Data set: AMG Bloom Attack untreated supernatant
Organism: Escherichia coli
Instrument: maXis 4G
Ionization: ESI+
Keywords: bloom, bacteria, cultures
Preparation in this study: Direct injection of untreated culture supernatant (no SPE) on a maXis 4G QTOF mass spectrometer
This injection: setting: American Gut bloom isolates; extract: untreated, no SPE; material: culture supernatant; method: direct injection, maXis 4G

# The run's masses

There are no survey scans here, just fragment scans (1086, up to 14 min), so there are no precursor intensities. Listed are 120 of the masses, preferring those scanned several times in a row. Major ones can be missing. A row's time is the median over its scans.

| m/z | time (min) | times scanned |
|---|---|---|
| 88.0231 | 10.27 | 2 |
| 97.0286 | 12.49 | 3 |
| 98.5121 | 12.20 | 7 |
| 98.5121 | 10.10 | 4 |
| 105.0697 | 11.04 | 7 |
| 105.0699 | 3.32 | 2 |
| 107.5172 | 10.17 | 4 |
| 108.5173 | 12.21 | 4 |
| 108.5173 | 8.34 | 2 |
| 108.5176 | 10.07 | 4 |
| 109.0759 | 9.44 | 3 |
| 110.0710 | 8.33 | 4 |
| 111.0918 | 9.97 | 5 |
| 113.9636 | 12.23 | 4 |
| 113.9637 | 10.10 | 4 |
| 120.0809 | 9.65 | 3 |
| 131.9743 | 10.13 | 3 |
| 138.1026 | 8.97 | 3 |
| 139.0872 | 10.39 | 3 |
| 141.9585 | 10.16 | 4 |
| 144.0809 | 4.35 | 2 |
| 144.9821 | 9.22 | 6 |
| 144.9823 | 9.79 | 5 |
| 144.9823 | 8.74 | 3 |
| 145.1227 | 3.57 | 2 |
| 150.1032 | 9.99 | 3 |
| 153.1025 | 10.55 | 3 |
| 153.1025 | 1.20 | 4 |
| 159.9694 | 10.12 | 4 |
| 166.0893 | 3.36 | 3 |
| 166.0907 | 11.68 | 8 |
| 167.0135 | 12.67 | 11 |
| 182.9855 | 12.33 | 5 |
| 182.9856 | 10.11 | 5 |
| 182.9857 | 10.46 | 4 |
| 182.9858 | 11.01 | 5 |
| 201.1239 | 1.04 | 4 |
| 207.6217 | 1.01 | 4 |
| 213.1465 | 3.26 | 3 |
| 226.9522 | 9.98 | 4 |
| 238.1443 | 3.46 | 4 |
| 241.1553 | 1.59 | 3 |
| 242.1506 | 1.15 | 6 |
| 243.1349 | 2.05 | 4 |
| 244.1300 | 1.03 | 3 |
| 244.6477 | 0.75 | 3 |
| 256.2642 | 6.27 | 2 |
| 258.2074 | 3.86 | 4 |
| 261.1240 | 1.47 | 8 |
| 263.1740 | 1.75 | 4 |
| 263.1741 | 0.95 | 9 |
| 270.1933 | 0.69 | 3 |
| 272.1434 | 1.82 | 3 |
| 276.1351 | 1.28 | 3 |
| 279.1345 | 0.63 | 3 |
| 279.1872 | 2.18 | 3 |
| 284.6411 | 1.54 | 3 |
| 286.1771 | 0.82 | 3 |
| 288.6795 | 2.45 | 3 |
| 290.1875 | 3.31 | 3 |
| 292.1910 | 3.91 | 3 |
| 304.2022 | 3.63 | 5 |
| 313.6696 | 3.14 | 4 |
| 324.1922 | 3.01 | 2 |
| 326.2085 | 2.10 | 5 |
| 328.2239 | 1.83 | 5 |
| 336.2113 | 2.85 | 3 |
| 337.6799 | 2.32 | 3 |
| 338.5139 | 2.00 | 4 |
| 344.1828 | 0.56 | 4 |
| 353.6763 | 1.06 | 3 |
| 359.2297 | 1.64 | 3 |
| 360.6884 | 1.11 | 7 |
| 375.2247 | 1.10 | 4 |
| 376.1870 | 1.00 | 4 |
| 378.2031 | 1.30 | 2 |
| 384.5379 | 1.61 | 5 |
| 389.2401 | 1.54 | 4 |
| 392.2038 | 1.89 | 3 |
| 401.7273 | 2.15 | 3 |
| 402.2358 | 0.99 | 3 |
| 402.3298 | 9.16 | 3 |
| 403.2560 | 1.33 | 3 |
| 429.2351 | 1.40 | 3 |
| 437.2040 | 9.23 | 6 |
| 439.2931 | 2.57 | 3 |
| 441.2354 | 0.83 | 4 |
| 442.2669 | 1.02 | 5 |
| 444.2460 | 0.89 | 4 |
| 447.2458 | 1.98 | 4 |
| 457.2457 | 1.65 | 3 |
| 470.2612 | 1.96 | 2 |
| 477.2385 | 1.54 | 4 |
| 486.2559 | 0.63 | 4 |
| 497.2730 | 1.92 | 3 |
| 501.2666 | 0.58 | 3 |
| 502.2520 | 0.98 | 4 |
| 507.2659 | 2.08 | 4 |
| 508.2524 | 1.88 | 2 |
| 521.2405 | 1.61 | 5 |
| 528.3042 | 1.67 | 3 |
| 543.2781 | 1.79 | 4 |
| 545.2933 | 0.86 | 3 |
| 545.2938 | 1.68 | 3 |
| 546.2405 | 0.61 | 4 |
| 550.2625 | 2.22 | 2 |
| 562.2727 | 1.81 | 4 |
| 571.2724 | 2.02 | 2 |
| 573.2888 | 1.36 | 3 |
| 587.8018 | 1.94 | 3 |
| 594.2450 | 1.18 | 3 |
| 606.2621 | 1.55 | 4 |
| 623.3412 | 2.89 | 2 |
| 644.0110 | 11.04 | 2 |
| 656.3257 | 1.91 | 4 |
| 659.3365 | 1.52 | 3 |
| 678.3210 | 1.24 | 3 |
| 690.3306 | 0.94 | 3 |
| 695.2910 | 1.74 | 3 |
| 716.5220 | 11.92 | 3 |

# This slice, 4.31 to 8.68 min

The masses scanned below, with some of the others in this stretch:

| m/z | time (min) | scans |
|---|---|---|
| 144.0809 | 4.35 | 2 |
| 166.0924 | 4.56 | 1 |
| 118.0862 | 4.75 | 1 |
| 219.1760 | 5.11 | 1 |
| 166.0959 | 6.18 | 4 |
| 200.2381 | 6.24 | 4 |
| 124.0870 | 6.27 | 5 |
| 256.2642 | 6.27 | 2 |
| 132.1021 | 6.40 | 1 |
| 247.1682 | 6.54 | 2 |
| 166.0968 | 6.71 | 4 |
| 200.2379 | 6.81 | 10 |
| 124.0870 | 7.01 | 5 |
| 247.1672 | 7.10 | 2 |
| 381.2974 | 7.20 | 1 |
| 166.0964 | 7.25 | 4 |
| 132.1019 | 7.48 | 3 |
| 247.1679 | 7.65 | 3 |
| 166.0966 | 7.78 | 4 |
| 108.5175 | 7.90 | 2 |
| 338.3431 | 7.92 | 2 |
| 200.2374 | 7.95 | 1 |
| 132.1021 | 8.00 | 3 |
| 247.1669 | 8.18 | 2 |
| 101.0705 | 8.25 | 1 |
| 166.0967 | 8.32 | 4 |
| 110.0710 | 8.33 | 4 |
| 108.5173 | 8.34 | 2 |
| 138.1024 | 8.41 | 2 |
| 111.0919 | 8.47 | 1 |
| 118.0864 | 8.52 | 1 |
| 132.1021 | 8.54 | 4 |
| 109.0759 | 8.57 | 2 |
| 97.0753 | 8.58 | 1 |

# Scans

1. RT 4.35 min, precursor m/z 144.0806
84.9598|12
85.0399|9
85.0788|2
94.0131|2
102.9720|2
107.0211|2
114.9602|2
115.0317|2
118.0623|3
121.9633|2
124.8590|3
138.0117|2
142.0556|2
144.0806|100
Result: The ion is C10H10N+. A better scan would help confirm this.

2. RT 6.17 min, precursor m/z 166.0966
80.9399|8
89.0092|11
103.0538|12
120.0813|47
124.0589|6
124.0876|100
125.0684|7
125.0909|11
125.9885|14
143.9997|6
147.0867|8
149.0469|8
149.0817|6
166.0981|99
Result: Small ions: 120.0813 C8H10N+.

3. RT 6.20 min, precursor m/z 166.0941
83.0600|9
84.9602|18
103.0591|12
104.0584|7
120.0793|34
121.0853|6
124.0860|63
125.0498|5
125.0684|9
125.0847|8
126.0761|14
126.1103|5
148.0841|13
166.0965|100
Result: Precursor loses H2O to 148.0841. Small ions: 83.0600 C4H7N2+.

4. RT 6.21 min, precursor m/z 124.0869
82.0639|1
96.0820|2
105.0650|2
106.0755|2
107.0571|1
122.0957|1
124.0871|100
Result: Ion C6H10N3+, likely [M+H]+ of C6H9N3; structure open.

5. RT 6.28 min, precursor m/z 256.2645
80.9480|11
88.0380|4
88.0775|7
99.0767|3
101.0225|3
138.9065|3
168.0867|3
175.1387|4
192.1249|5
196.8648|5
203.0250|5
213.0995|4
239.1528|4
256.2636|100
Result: Ion formula probably C16H34NO+. A better scan would help confirm this.

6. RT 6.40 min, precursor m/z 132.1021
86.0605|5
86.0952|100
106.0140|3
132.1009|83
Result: Ion formula probably C6H14NO2+. A better scan would help confirm this.

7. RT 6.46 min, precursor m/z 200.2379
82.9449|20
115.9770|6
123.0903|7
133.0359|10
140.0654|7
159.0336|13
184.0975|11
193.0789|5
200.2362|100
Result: The ion is C13H30N+.

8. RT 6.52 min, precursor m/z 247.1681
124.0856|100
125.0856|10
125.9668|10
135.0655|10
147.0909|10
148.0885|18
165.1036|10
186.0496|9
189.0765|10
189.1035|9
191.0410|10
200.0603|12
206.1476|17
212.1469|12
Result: Ion formula probably C12H19N6+. A better scan would help confirm this.

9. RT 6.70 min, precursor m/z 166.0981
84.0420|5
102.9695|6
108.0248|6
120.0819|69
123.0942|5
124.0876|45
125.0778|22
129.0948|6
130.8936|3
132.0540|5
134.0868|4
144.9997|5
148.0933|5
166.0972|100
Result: Ion formula probably C8H12N3O+. A better scan would help confirm this.

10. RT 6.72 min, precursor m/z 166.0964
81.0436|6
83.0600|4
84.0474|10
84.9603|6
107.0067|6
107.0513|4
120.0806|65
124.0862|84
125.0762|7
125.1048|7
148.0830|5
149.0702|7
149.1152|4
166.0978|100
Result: Precursor loses C2H2O to 124.0862. Small ions: 120.0806 C8H10N+, 83.0600 C4H7N2+.

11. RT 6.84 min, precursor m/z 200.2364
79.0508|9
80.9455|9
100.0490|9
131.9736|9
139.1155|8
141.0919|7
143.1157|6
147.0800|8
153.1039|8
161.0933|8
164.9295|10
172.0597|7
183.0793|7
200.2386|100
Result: Ion formula probably C13H30N+. A better scan would help confirm this.

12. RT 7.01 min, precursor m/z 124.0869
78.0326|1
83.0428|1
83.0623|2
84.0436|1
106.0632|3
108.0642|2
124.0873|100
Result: Ion formula probably C6H10N3+.

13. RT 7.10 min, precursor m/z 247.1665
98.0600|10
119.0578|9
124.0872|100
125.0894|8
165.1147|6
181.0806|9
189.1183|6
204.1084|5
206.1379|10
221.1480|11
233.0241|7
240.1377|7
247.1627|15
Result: The ion is C12H19N6+. A better scan would help confirm this.
Fragment ions: 124.0872: C6H10N3+ loss of C6H9N3

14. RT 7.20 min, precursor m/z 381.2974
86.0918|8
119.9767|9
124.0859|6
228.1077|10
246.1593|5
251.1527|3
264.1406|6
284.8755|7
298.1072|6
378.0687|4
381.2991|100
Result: The ion is C21H42NaO4+. Another ion of the same compound would help confirm this.

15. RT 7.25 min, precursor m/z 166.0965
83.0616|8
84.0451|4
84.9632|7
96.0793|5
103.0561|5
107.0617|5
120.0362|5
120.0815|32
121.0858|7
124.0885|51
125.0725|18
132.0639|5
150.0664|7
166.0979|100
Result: Small ions: 120.0815 C8H10N+, 84.0451 C4H6NO+.

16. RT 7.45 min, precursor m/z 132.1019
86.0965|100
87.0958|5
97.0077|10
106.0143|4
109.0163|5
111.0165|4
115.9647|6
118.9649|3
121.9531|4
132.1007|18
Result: Ion C6H14NO2+, likely [M+H]+ of C6H13NO2; structure open. A better scan would help confirm this.
Fragment ions: 86.0965: C5H12N+ loss of CH2O2; 132.1007: precursor
Structure candidates for C6H13NO2 [M+H]+, most likely first: 0.47 Leucine, CC(C)CC(N)C(=O)O; 0.06 Isoleucine, CCC(C)C(N)C(=O)O; 0.47 not listed

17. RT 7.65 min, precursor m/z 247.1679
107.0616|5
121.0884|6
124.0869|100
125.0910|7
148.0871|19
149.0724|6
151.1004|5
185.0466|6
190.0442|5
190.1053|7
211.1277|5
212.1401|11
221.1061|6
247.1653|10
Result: The ion is C12H19N6+. A better scan would help confirm this.
Fragment ions: 124.0869: C6H10N3+ loss of C6H9N3; 148.0871: C8H10N3+ loss of C4H9N3; 247.1653: precursor

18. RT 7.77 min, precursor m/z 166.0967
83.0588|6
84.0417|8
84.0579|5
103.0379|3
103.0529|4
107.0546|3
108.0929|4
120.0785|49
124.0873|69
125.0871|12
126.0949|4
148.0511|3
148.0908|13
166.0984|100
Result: Ion formula probably C8H12N3O+. A better scan would help confirm this.

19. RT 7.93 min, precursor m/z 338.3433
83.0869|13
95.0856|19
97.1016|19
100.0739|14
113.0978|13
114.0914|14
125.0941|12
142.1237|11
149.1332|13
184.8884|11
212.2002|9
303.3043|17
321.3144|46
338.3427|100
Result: Likely the lipid FA 22:1 amide (C22H43NO, [M+H]+).

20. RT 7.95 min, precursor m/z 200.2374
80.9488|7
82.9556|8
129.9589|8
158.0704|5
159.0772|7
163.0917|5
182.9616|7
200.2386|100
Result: Ion formula probably C13H30N+.

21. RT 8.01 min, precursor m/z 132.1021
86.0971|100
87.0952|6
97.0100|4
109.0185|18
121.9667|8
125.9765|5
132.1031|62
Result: [M+H]+ of C6H13NO2; a weak lead is Leucine, CC(C)CC(N)C(=O)O or something close to it. A better scan would help confirm this.
Fragment ions: 86.0971: C5H12N+ loss of CH2O2; 132.1031: precursor

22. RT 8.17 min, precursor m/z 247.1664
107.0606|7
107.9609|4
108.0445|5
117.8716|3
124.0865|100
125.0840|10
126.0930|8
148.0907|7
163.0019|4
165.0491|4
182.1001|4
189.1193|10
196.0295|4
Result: Ion formula probably C12H19N6+. A better scan would help confirm this.
Fragment ions: 107.0606: C6H7N2+ loss of C6H12N4; 124.0865: C6H10N3+ loss of C6H9N3

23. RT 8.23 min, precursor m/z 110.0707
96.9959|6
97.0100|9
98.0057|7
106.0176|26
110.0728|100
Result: Ion C5H8N3+, likely [M+H]+ of C5H7N3; structure open.

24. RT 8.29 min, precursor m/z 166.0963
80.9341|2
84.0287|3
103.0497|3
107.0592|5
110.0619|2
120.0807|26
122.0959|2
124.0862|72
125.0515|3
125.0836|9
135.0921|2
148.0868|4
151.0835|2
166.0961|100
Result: Ion C8H12N3O+, likely [M+H]+ of C8H11N3O; structure open.
Fragment ions: 124.0862: C6H10N3+ loss of C2H2O; 148.0868: C8H10N3+ loss of H2O; 166.0961: precursor
Structure candidates for C8H11N3O [M+H]+, most likely first: 0.05 N-(2,4-diaminophenyl)acetamide, CC(=O)Nc1ccc(N)cc1N; 0.03 CC(=O)Nc1nc(N)ccc1C (in silico); 0.03 CC(=O)Nc1ccc(C)c(N)n1 (in silico); 0.03 CC(=O)Nc1cc(C)cc(N)n1 (in silico); 0.86 not listed

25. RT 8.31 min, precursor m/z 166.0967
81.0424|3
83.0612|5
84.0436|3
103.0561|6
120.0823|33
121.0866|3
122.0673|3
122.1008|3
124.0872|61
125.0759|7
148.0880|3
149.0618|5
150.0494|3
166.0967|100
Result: Ion C8H12N3O+, likely [M+H]+ of C8H11N3O; structure open. A better scan would help confirm this.
Fragment ions: 83.0612: C4H7N2+ loss of C4H5NO; 84.0436: C4H6NO+ loss of C4H6N2; 124.0872: C6H10N3+ loss of C2H2O; 148.0880: C8H10N3+ loss of H2O; 166.0967: precursor
Structure candidates for C8H11N3O [M+H]+, most likely first: 0.07 N-(2,5-dimethylpyrimidin-4-yl)acetamide, CC(=O)Nc1nc(C)ncc1C (in silico); 0.03 N-(4,6-dimethylpyrimidin-2-yl)acetamide, CC(=O)Nc1nc(C)cc(C)n1; 0.90 not listed

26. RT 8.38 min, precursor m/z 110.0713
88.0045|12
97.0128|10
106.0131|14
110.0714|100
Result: Ion C5H8N3+, likely [M+H]+ of C5H7N3; structure open.

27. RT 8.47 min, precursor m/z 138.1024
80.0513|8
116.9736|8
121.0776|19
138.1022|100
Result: Ion formula probably C7H12N3+. A better scan would help confirm this.

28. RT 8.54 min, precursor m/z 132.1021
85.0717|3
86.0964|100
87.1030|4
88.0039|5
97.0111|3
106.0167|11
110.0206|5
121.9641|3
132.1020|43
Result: Ion C6H14NO2+, likely [M+H]+ of C6H13NO2; structure open. A better scan would help confirm this.
Fragment ions: 86.0964: C5H12N+ loss of CH2O2; 132.1020: precursor
Structure candidates for C6H13NO2 [M+H]+, most likely first: 0.47 Leucine, CC(C)CC(N)C(=O)O; 0.06 Isoleucine, CCC(C)C(N)C(=O)O; 0.47 not listed

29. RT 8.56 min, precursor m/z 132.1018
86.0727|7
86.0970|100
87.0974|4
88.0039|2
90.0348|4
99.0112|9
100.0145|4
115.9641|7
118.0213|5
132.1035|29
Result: [M+H]+ of C6H13NO2; a weak lead is Leucine, CC(C)CC(N)C(=O)O or something close to it.
Fragment ions: 86.0970: C5H12N+ loss of CH2O2; 132.1035: precursor

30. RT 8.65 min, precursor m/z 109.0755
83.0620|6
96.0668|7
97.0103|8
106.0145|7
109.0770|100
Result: Ion formula probably C6H9N2+. A better scan would help confirm this.

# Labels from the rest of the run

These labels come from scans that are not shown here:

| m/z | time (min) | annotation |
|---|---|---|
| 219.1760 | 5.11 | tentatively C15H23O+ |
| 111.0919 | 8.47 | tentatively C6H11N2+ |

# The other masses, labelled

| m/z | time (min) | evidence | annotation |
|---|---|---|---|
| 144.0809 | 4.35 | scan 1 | probably C10H10N+ |
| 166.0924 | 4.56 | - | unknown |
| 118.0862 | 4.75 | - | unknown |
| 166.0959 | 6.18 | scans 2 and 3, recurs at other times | unknown (perhaps background, or a peak's tail) |
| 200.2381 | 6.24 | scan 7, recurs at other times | probably C13H30N+ (perhaps background, or a peak's tail) |
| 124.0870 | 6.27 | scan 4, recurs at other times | probably C6H9N3 [M+H]+ (perhaps background, or a peak's tail) |
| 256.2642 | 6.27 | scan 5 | tentatively C16H34NO+ |
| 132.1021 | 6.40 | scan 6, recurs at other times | tentatively C6H14NO2+ (perhaps background, or a peak's tail) |
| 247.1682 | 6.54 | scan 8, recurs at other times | tentatively C12H19N6+ (perhaps background, or a peak's tail) |
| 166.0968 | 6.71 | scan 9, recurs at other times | tentatively C8H12N3O+ (perhaps background, or a peak's tail) |
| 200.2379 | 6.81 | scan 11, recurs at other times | tentatively C13H30N+ (perhaps background, or a peak's tail) |
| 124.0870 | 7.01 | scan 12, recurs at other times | tentatively C6H10N3+ (perhaps background, or a peak's tail) |
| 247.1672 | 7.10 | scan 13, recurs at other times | probably C12H19N6+ (perhaps background, or a peak's tail) |
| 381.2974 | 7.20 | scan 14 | probably C21H42NaO4+ |
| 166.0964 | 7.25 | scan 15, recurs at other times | unknown (perhaps background, or a peak's tail) |
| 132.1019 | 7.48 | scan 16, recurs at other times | probably C6H13NO2 [M+H]+ (perhaps background, or a peak's tail) |
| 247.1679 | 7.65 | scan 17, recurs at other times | probably C12H19N6+ (perhaps background, or a peak's tail) |
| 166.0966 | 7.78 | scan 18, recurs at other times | tentatively C8H12N3O+ (perhaps background, or a peak's tail) |
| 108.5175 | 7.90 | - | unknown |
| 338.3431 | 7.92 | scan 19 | likely FA 22:1 amide, C22H43NO [M+H]+, usually a lab contaminant |
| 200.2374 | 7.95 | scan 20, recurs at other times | tentatively C13H30N+ (perhaps background, or a peak's tail) |
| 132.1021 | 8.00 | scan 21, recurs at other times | tentatively Leucine or an isomer, C6H13NO2 [M+H]+ (perhaps background, or a peak's tail) |
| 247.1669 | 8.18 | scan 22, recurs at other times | tentatively C12H19N6+ (perhaps background, or a peak's tail) |
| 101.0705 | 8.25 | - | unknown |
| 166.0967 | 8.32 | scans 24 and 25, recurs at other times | probably C8H11N3O [M+H]+ (perhaps background, or a peak's tail) |
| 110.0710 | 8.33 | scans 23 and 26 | probably C5H7N3 [M+H]+ |
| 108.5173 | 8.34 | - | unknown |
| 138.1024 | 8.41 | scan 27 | tentatively C7H12N3+ |
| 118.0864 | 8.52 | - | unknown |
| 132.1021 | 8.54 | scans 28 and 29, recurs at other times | tentatively Leucine or an isomer, C6H13NO2 [M+H]+ (perhaps background, or a peak's tail) |
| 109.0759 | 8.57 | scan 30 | tentatively C6H9N2+ |
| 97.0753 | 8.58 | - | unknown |